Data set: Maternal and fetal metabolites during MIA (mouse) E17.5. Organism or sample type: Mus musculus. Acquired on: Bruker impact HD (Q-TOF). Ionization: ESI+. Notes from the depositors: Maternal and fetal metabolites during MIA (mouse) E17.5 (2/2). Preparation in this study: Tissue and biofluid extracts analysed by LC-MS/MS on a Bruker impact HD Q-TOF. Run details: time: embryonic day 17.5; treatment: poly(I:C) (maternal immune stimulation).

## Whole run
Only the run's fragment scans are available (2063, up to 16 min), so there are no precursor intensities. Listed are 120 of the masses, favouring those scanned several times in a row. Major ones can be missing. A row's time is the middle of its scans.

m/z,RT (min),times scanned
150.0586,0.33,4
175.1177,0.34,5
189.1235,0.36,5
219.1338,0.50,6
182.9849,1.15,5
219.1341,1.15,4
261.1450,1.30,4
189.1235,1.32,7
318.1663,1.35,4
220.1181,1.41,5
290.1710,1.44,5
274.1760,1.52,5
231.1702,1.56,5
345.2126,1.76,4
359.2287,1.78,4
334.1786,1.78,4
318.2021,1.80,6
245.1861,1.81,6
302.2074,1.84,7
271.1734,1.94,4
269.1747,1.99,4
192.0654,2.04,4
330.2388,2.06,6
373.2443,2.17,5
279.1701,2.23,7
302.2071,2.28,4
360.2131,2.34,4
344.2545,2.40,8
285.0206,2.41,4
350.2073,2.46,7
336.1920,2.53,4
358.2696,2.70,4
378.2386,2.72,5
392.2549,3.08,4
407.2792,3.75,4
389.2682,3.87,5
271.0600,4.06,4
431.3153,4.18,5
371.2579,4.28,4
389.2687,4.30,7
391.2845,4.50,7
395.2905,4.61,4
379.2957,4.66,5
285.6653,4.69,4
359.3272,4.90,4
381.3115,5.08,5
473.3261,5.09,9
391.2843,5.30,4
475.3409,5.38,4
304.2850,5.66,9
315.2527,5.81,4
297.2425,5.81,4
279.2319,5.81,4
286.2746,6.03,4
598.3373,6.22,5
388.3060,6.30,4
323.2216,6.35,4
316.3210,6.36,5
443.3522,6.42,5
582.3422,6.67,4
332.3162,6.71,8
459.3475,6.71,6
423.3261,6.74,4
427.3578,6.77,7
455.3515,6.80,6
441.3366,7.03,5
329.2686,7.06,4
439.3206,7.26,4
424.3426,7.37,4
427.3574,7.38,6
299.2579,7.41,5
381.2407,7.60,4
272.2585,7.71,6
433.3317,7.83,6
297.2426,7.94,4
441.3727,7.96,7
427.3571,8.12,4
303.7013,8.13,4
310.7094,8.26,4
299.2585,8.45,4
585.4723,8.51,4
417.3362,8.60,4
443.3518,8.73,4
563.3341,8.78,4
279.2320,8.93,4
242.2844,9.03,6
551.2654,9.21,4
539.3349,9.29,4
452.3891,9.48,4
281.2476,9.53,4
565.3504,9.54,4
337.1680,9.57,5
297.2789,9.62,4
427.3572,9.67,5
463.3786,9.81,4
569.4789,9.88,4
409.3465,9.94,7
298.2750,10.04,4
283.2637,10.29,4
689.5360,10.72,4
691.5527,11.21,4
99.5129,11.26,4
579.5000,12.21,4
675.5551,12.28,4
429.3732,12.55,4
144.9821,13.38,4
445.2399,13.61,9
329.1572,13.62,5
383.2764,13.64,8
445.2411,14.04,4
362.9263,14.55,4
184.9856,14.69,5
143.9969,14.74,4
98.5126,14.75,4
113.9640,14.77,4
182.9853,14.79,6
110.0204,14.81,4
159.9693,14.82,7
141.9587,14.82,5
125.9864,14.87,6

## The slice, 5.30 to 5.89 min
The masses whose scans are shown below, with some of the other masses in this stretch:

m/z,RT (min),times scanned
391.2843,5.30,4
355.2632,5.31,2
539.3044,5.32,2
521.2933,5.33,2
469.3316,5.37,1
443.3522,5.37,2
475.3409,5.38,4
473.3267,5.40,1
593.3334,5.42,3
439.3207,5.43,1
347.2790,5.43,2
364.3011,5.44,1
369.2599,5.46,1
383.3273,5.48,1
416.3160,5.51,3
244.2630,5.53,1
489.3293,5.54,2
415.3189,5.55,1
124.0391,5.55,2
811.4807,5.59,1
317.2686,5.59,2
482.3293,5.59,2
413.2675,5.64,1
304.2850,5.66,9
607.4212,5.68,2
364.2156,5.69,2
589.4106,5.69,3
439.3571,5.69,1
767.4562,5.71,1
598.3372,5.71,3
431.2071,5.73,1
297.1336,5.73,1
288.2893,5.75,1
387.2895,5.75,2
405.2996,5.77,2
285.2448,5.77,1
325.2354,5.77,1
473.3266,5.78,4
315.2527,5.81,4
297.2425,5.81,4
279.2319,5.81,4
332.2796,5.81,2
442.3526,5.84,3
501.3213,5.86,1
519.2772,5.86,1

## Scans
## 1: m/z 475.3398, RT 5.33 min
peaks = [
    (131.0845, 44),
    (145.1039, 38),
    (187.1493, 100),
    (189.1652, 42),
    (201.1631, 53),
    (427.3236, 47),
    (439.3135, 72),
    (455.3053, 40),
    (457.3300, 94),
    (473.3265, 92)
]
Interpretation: Ion C29H47O5+, likely [M+H]+ of C29H46O5; structure open.
Peak formulas, by exact mass:
  131.0845 C10H11+
  187.1493 C14H19+
  189.1652 C14H21+
  201.1631 C15H21+
  427.3236 C28H43O3+ (CH4O2 lost)
  457.3300 C29H45O4+ (H2O lost)

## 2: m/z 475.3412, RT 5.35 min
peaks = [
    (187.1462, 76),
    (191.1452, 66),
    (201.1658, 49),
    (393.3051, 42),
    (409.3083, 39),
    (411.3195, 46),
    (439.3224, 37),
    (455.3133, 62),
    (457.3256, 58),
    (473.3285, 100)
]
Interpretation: The ion is C29H47O5+.

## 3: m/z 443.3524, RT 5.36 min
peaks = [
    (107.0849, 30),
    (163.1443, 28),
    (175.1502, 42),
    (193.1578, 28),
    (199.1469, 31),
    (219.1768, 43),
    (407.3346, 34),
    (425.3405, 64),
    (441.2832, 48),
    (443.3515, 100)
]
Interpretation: The ion is C29H47O3+.
Peak formulas, by exact mass:
  107.0849 C8H11+
  193.1578 C13H21O+
  199.1469 C15H19+
  407.3346 C29H43O+ (2 H2O lost)
  425.3405 C29H45O2+ (H2O lost)
  443.3515 C29H47O3+ precursor
Chance of each structure for C29H46O3 [M+H]+:
  10% CC1(C)CCC2(O)C(=O)CC3(C)C(=CCC4C5(C)CCC(O)C(C)(C)C5CCC43C)C2C1
  5% CC1(C)CCC2C(=O)CC3(C)C(=CCC4C5(C)CCC(O)C(C)(CO)C5CCC43C)C2C1 (in silico)
  85% not listed

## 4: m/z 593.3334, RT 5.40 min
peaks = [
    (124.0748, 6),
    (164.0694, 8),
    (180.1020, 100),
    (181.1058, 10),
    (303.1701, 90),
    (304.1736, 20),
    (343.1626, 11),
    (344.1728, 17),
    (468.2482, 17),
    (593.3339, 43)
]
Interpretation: Ion C33H45N4O6+, likely [M+H]+ of C33H44N4O6; structure open. Class: Tetrapyrroles and derivatives.
Peak formulas, by exact mass:
  124.0748 C7H10NO+
  180.1020 C10H14NO2+
  303.1701 C17H23N2O3+
  343.1626 C14H23N4O6+
  468.2482 C26H34N3O5+
  593.3339 C33H45N4O6+ precursor
Chance of each structure for C33H44N4O6 [M+H]+:
  59% Urobilinogen, CCC1=C(C)C(Cc2[nH]c(Cc3[nH]c(CC4NC(=O)C(C)=C4CC)c(C)c3CCC(=O)O)c(CCC(=O)O)c2C)NC1=O
  6% CCC1=C(C)C(Cc2[nH]c(Cc3[nH]c(CC4NC(=O)C(CC)=C4C)c(C)c3CCC(=O)O)c(CCC(=O)O)c2C)NC1=O
  35% not listed

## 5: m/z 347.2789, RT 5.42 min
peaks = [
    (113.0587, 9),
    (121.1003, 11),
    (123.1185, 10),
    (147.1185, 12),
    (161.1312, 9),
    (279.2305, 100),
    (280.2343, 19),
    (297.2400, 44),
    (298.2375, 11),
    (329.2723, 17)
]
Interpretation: Ion C19H39O5+, likely [M+H]+ of C19H38O5; structure open. A better scan would help confirm this.
Peak formulas, by exact mass:
  113.0587 C6H9O2+
  121.1003 C9H13+
  279.2305 C18H31O2+
Chance of each structure for C19H38O5 [M+H]+:
  9% methyl 9,10,18-trihydroxyoctadecanoate, COC(=O)CCCCCCCC(O)C(O)CCCCCCCCO
  7% methyl 9,10,12-trihydroxyoctadecanoate, CCCCCCC(O)CC(O)C(O)CCCCCCCC(=O)OC
  7% methyl 11,12,13-trihydroxyoctadecanoate, CCCCCC(O)C(O)C(O)CCCCCCCCCC(=O)OC
  4% methyl (9S,12S,13S)-9,12,13-trihydroxyoctadecanoate, CCCCCC(O)C(O)CCC(O)CCCCCCCC(=O)OC
  73% not listed

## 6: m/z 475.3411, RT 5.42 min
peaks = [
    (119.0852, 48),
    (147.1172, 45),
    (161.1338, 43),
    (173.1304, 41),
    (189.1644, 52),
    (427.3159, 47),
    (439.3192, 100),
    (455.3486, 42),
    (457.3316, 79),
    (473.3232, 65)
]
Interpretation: The ion is C29H47O5+.
Peak formulas, by exact mass:
  119.0852 C9H11+
  147.1172 C11H15+
  161.1338 C12H17+
  189.1644 C14H21+
  439.3192 C29H43O3+ (2 H2O lost)
  457.3316 C29H45O4+ (H2O lost)

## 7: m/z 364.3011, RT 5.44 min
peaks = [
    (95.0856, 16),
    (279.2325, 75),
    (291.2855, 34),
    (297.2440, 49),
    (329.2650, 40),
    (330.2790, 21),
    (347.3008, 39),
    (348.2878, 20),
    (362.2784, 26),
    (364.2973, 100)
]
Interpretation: Precursor loses H2O + NH3 to 329.2650. By mass alone: 95.0856 C7H11+. No confident formula. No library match.

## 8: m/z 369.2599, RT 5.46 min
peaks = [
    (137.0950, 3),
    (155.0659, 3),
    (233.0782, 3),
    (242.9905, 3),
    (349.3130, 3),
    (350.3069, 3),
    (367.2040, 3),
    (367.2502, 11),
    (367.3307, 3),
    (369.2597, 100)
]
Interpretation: Appears at about the same time as scan 5, and together they fit one molecule, C19H38O5, as [M+H]+ there and [M+Na]+ here. So this ion is probably C19H38NaO5+.

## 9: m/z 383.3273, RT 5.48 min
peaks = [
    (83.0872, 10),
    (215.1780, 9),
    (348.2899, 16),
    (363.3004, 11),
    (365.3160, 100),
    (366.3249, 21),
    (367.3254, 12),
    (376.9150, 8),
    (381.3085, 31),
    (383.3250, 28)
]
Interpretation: Ion formula probably C22H43N2O3+.
Peak formulas, by exact mass:
  348.2899 C22H38NO2+ (H2O + NH3 lost)
  365.3160 C22H41N2O2+ (H2O lost)
  383.3250 C22H43N2O3+ precursor

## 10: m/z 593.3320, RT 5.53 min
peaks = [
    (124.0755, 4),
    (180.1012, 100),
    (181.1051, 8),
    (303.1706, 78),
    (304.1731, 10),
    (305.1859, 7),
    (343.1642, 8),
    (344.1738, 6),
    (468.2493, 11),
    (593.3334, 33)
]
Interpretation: Ion C33H45N4O6+, likely [M+H]+ of C33H44N4O6; structure open. Class: Tetrapyrroles and derivatives.
Peak formulas, by exact mass:
  124.0755 C7H10NO+
  180.1012 C10H14NO2+
  303.1706 C17H23N2O3+
  305.1859 C17H25N2O3+
  468.2493 C26H34N3O5+
  593.3334 C33H45N4O6+ precursor
Chance of each structure for C33H44N4O6 [M+H]+:
  57% Urobilinogen, CCC1=C(C)C(Cc2[nH]c(Cc3[nH]c(CC4NC(=O)C(C)=C4CC)c(C)c3CCC(=O)O)c(CCC(=O)O)c2C)NC1=O
  6% CCC1=C(C)C(Cc2[nH]c(Cc3[nH]c(CC4NC(=O)C(CC)=C4C)c(C)c3CCC(=O)O)c(CCC(=O)O)c2C)NC1=O
  37% not listed

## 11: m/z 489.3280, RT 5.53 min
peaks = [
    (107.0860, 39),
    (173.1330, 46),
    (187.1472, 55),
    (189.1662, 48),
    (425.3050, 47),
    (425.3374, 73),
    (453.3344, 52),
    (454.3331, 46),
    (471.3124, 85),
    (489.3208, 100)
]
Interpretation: By mass alone: 173.1330 C13H17+, 107.0860 C8H11+. No confident formula. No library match.

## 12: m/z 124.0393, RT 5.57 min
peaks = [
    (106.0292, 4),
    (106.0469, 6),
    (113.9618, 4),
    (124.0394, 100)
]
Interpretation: Ion C6H6NO2+, likely [M+H]+ of C6H5NO2; structure open.

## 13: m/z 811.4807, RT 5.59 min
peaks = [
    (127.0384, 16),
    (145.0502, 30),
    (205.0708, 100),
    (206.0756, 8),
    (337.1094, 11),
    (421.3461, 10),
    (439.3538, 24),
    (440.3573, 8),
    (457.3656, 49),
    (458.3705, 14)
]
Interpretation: Ion C43H71O14+, likely [M+H]+ of C43H70O14; structure open. Class: Prenol lipids.
Peak formulas, by exact mass:
  127.0384 C6H7O3+
  145.0502 C6H9O4+
  205.0708 C8H13O6+
  337.1094 C20H17O5+
  421.3461 C30H45O+
  439.3538 C30H47O2+
  457.3656 C30H49O3+

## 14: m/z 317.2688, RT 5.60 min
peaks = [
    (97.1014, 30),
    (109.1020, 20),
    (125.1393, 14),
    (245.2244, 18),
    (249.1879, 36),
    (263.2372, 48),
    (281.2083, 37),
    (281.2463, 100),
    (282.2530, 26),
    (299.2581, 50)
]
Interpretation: The ion is C18H37O4+.
Peak formulas, by exact mass:
  97.1014 C7H13+
  109.1020 C8H13+
  263.2372 C18H31O+ (3 H2O lost)
  281.2463 C18H33O2+ (2 H2O lost)
  299.2581 C18H35O3+ (H2O lost)
Chance of each structure for C18H36O4 [M+H]+:
  10% 9,10-Dihydroxystearic acid, CCCCCCCCC(O)C(O)CCCCCCCC(=O)O
  4% 15,16-Dihydroxyoctadecanoic acid, CCC(O)C(O)CCCCCCCCCCCCCC(=O)O
  4% 10,11-dihydroxy stearic acid, CCCCCCCC(O)C(O)CCCCCCCCC(=O)O
  3% 9,12-dihydroxy stearic acid, CCCCCCC(O)CCC(O)CCCCCCCC(=O)O
  79% not listed

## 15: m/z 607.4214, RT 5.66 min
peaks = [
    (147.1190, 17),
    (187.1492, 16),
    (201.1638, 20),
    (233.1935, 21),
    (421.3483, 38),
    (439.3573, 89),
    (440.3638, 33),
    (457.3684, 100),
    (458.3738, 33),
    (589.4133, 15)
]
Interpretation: Ion C35H59O8+, likely [M+H]+ of C35H58O8; structure open.
Peak formulas, by exact mass:
  187.1492 C14H19+
  201.1638 C15H21+
  439.3573 C30H47O2+
  457.3684 C30H49O3+
  589.4133 C35H57O7+ (H2O lost)

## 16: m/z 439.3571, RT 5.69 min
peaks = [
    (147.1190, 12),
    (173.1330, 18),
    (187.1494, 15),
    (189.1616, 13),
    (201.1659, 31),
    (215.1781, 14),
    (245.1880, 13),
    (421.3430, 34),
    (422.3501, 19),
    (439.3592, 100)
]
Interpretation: By mass alone: 173.1330 C13H17+. No confident formula. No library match.

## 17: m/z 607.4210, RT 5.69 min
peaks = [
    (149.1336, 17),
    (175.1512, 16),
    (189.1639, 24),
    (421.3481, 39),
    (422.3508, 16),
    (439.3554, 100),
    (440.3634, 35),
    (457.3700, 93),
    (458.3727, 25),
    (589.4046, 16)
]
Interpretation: Ion C35H59O8+, likely [M+H]+ of C35H58O8; structure open.
Peak formulas, by exact mass:
  149.1336 C11H17+
  189.1639 C14H21+
  439.3554 C30H47O2+
  457.3700 C30H49O3+

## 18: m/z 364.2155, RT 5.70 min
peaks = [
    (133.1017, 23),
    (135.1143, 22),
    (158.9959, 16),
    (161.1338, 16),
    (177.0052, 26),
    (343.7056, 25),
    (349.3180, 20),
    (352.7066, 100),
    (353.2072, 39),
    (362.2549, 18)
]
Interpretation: By mass alone: 161.1338 C12H17+, 133.1017 C10H13+. No confident formula. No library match.

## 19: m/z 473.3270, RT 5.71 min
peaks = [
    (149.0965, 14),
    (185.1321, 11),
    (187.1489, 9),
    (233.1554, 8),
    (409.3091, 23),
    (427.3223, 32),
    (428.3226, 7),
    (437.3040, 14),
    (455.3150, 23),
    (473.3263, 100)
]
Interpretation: The ion is C29H45O5+.
Peak formulas, by exact mass:
  149.0965 C10H13O+
  185.1321 C14H17+
  187.1489 C14H19+
  233.1554 C15H21O2+
  409.3091 C28H41O2+ (CH2O2 + H2O lost)
  427.3223 C28H43O3+ (CH2O2 lost)
  437.3040 C29H41O3+ (2 H2O lost)
  455.3150 C29H43O4+ (H2O lost)
  473.3263 C29H45O5+ precursor

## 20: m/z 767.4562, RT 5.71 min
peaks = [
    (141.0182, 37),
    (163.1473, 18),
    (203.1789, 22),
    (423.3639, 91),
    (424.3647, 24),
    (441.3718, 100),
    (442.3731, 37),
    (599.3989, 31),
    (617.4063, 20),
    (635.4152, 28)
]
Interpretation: Likely Soyasaponin IV, CC1(C)CC(O)C2(C)CCC3(C)C(=CCC4C5(C)CCC(OC6OC(C(=O)O)C(O)C(O)C6OC6OCC(O)C(O)C6O)C(C)(CO)C5CCC43C)C2C1 or a close isomer (C41H66O13, [M+H]+).
Peak formulas, by exact mass:
  141.0182 C6H5O4+
  163.1473 C12H19+
  203.1789 C15H23+
  423.3639 C30H47O+
  441.3718 C30H49O2+
  635.4152 C36H59O9+
Chance of each structure for C41H66O13 [M+H]+:
  30% Soyasaponin IV, CC1(C)CC(O)C2(C)CCC3(C)C(=CCC4C5(C)CCC(OC6OC(C(=O)O)C(O)C(O)C6OC6OCC(O)C(O)C6O)C(C)(CO)C5CCC43C)C2C1
  5% CC1(C)CC(O)C2(C)CCC3(C)C(=CCC4C5(C)CCC(OC6OC(C(=O)O)C(O)C(O)C6OC6OC(CO)C(O)C6O)C(C)(CO)C5CCC43C)C2C1
  65% not listed

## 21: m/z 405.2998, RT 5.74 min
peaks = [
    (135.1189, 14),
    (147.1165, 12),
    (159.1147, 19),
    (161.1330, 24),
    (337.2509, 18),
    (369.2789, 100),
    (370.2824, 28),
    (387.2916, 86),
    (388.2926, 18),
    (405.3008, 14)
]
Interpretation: The ion is C25H41O4+.
Peak formulas, by exact mass:
  147.1165 C11H15+
  161.1330 C12H17+
  337.2509 C24H33O+
  369.2789 C25H37O2+ (2 H2O lost)
  387.2916 C25H39O3+ (H2O lost)
  405.3008 C25H41O4+ precursor

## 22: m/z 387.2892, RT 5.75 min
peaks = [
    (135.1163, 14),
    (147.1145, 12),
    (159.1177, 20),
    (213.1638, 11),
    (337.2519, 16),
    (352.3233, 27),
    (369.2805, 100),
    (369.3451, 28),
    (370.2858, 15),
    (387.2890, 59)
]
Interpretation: The ion is C25H39O3+.
Peak formulas, by exact mass:
  135.1163 C10H15+
  159.1177 C12H15+
  213.1638 C16H21+
  337.2519 C24H33O+
  369.2805 C25H37O2+ (H2O lost)
  387.2890 C25H39O3+ precursor

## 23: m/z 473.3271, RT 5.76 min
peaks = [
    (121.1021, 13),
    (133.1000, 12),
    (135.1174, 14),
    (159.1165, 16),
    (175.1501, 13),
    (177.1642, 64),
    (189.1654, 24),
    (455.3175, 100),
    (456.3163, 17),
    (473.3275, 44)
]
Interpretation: The ion is C29H45O5+.
Peak formulas, by exact mass:
  121.1021 C9H13+
  133.1000 C10H13+
  135.1174 C10H15+
  159.1165 C12H15+
  177.1642 C13H21+
  189.1654 C14H21+
  455.3175 C29H43O4+ (H2O lost)
  473.3275 C29H45O5+ precursor

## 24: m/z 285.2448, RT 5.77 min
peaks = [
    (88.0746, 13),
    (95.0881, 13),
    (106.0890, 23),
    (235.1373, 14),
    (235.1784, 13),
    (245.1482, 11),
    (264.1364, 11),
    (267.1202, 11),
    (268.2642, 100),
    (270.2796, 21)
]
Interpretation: No confident formula. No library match.

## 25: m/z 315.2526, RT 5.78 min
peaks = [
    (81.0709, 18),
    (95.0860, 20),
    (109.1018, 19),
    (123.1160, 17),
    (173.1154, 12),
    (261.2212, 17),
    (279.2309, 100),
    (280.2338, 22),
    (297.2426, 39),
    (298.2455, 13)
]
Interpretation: The ion is C18H35O4+.
Peak formulas, by exact mass:
  81.0709 C6H9+
  95.0860 C7H11+
  109.1018 C8H13+
  123.1160 C9H15+
  261.2212 C18H29O+ (3 H2O lost)
  279.2309 C18H31O2+ (2 H2O lost)
  297.2426 C18H33O3+ (H2O lost)

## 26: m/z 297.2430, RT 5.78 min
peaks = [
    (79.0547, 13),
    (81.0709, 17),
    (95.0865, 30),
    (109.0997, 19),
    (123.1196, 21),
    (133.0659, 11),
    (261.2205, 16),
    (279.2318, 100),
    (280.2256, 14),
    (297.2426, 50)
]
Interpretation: The ion is C18H33O3+.
Peak formulas, by exact mass:
  79.0547 C6H7+
  81.0709 C6H9+
  95.0865 C7H11+
  133.0659 C9H9O+
  261.2205 C18H29O+ (2 H2O lost)
  279.2318 C18H31O2+ (H2O lost)
  297.2426 C18H33O3+ precursor

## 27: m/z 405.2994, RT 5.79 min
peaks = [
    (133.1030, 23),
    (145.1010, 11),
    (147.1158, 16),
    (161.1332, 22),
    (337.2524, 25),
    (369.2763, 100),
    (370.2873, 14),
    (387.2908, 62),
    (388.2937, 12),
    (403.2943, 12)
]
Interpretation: The ion is C25H41O4+.
Peak formulas, by exact mass:
  145.1010 C11H13+
  147.1158 C11H15+
  161.1332 C12H17+
  337.2524 C24H33O+
  369.2763 C25H37O2+ (2 H2O lost)
  387.2908 C25H39O3+ (H2O lost)

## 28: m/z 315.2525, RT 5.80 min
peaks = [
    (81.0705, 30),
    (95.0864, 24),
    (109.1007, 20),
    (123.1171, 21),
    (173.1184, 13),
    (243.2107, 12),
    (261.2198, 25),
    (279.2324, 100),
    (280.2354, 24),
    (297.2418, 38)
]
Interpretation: The ion is C18H35O4+.
Peak formulas, by exact mass:
  81.0705 C6H9+
  95.0864 C7H11+
  109.1007 C8H13+
  123.1171 C9H15+
  173.1184 C9H17O3+
  243.2107 C18H27+
  261.2198 C18H29O+ (3 H2O lost)
  279.2324 C18H31O2+ (2 H2O lost)
  297.2418 C18H33O3+ (H2O lost)

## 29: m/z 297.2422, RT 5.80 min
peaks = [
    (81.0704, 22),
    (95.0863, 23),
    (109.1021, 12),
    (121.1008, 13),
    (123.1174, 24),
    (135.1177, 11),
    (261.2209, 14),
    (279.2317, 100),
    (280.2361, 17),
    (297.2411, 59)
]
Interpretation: The ion is C18H33O3+. Possibly formed in the source.
Peak formulas, by exact mass:
  81.0704 C6H9+
  95.0863 C7H11+
  109.1021 C8H13+
  121.1008 C9H13+
  123.1174 C9H15+
  135.1177 C10H15+
  261.2209 C18H29O+ (2 H2O lost)
  279.2317 C18H31O2+ (H2O lost)
  297.2411 C18H33O3+ precursor

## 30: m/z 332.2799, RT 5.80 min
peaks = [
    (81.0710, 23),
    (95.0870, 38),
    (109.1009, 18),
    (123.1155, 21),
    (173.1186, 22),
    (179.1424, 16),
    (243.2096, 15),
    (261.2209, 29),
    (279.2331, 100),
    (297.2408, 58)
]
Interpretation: Ion C18H38NO4+, likely [M+NH4]+ of C18H34O4; structure open.
Peak formulas, by exact mass:
  81.0710 C6H9+
  95.0870 C7H11+
  109.1009 C8H13+
  173.1186 C9H17O3+
  179.1424 C12H19O+
  243.2096 C18H27+
  261.2209 C18H29O+
  279.2331 C18H31O2+ (2 H2O + NH3 lost)
  297.2408 C18H33O3+ (H2O + NH3 lost)

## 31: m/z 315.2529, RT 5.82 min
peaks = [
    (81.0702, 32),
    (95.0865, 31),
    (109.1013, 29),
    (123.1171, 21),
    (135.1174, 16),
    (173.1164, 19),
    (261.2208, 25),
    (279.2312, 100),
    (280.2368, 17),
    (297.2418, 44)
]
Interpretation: Comes out with scan 30, and together they fit one molecule, C18H34O4, as [M+NH4]+ there and [M+H]+ here. That would make the ion C18H35O4+.
Peak formulas, by exact mass:
  81.0702 C6H9+
  95.0865 C7H11+
  109.1013 C8H13+
  123.1171 C9H15+
  135.1174 C10H15+
  261.2208 C18H29O+ (3 H2O lost)
  279.2312 C18H31O2+ (2 H2O lost)
  297.2418 C18H33O3+ (H2O lost)

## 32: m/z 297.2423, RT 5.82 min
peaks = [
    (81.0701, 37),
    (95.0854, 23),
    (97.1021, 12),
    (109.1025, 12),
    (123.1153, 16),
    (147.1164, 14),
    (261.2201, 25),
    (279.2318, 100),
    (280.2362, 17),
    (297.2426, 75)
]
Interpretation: Appears at about the same time as scan 30, and the two masses fit one molecule, C18H34O4, as [M+NH4]+ there and [M+H-H2O]+ here. So this ion is probably C18H33O3+.
Peak formulas, by exact mass:
  81.0701 C6H9+
  95.0854 C7H11+
  97.1021 C7H13+
  109.1025 C8H13+
  147.1164 C11H15+
  261.2201 C18H29O+ (2 H2O lost)
  279.2318 C18H31O2+ (H2O lost)
  297.2426 C18H33O3+ precursor

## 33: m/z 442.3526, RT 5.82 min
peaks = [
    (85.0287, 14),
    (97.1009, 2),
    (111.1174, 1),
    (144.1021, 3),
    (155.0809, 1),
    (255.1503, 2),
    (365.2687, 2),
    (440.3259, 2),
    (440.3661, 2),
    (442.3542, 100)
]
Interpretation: CAR 18:1;O, C25H47NO5, [M+H]+; acylcarnitine by its class-specific fragments.
Peak formulas, by exact mass:
  85.0287 C4H5O2+
  97.1009 C7H13+
  111.1174 C8H15+
  144.1021 C7H14NO2+
  365.2687 C22H37O4+
  442.3542 C25H48NO5+ precursor

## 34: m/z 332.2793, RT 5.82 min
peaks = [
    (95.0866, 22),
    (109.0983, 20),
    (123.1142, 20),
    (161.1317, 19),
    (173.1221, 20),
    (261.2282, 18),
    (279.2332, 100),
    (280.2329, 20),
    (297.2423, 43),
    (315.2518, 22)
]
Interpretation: Ion C18H38NO4+, likely [M+NH4]+ of C18H34O4; structure open.
Peak formulas, by exact mass:
  95.0866 C7H11+
  161.1317 C12H17+
  279.2332 C18H31O2+ (2 H2O + NH3 lost)
  297.2423 C18H33O3+ (H2O + NH3 lost)
  315.2518 C18H35O4+ (NH3 lost)

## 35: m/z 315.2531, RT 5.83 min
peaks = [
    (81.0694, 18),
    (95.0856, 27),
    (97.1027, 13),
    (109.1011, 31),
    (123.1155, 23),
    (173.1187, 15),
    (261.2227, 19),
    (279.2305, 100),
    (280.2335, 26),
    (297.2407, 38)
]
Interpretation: Comes out with scan 30, and the two masses fit one molecule, C18H34O4, as [M+NH4]+ there and [M+H]+ here. So this ion is probably C18H35O4+.
Peak formulas, by exact mass:
  81.0694 C6H9+
  95.0856 C7H11+
  109.1011 C8H13+
  173.1187 C9H17O3+
  261.2227 C18H29O+ (3 H2O lost)
  279.2305 C18H31O2+ (2 H2O lost)
  297.2407 C18H33O3+ (H2O lost)

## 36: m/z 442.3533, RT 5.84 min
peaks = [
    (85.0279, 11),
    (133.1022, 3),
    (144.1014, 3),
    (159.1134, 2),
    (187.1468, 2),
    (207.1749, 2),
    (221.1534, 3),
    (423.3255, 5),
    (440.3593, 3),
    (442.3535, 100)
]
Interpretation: Lipid: CAR 18:1;O (C25H47NO5, [M+H]+).
Peak formulas, by exact mass:
  85.0279 C4H5O2+
  133.1022 C10H13+
  144.1014 C7H14NO2+
  187.1468 C14H19+
  207.1749 C14H23O+
  221.1534 C14H21O2+
  442.3535 C25H48NO5+ precursor

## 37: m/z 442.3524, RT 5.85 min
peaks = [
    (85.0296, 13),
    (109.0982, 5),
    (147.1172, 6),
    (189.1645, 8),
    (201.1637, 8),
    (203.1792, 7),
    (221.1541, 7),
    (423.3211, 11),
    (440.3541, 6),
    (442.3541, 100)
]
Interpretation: Ion formula probably C25H48NO5+. A better scan would help confirm this.

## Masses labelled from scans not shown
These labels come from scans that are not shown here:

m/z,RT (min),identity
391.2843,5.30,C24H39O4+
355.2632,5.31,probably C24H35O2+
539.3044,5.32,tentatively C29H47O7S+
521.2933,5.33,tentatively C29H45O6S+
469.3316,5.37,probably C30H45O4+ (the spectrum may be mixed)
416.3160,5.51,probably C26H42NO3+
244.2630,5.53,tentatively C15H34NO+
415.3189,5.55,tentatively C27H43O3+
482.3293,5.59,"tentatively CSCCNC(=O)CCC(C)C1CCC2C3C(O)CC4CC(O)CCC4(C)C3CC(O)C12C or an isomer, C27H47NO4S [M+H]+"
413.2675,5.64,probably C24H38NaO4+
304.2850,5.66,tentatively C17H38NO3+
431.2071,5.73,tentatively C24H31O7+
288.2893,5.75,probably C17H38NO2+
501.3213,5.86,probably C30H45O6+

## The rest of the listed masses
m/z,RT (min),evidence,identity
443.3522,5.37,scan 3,C29H47O3+
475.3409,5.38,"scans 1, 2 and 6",probably C29H46O5 [M+H]+
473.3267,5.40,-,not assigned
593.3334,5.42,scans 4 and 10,probably C33H44N4O6 [M+H]+
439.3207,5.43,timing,probably [M+H-2H2O]+ of the molecule that gives 475.3409 (C29H46O5)
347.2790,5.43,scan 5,probably C19H38O5 [M+H]+
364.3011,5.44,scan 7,not assigned
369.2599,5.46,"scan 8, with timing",probably [M+Na]+ of the molecule that gives 347.2790 (C19H38O5)
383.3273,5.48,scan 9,tentatively C22H43N2O3+
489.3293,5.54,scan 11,not assigned
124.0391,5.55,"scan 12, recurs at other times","probably C6H5NO2 [M+H]+ (perhaps background, or a peak's tail)"
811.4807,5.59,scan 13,probably C43H70O14 [M+H]+
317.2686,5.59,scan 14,C18H37O4+
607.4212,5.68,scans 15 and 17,probably C35H58O8 [M+H]+
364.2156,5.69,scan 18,not assigned
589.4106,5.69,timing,probably [M+H-H2O]+ of the molecule that gives 607.4212 (C35H58O8)
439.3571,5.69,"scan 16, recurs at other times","not assigned (perhaps background, or a peak's tail)"
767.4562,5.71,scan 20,"likely Soyasaponin IV or an isomer, C41H66O13 [M+H]+"
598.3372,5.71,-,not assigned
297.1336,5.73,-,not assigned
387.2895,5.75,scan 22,C25H39O3+
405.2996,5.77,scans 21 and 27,C25H41O4+
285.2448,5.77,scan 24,not assigned
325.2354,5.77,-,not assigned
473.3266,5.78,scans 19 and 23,C29H45O5+
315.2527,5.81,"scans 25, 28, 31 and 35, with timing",probably [M+H]+ of the molecule that gives 332.2796 (C18H34O4)
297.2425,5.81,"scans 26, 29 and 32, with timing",probably [M+H-H2O]+ of the molecule that gives 332.2796 (C18H34O4)
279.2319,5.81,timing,probably [M+H-2H2O]+ of the molecule that gives 332.2796 (C18H34O4)
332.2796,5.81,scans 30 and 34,probably C18H34O4 [M+NH4]+
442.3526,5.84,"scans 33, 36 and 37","CAR 18:1;O, C25H47NO5 [M+H]+"
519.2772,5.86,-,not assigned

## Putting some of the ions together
- At 5.38 min, 2 masses probably come from one molecule, C29H46O5: 475.3409 [M+H]+ and 439.3207 [M+H-2H2O]+.
- At 5.43 min, 2 masses probably come from one molecule, C19H38O5: 347.2790 [M+H]+ and 369.2599 [M+Na]+.
- At 5.68 min, 2 masses probably come from one molecule, C35H58O8: 607.4212 [M+H]+ and 589.4106 [M+H-H2O]+.
- At 5.81 min, 4 masses probably come from one molecule, C18H34O4: 332.2796 [M+NH4]+, 315.2527 [M+H]+, 297.2425 [M+H-H2O]+ and 279.2319 [M+H-2H2O]+.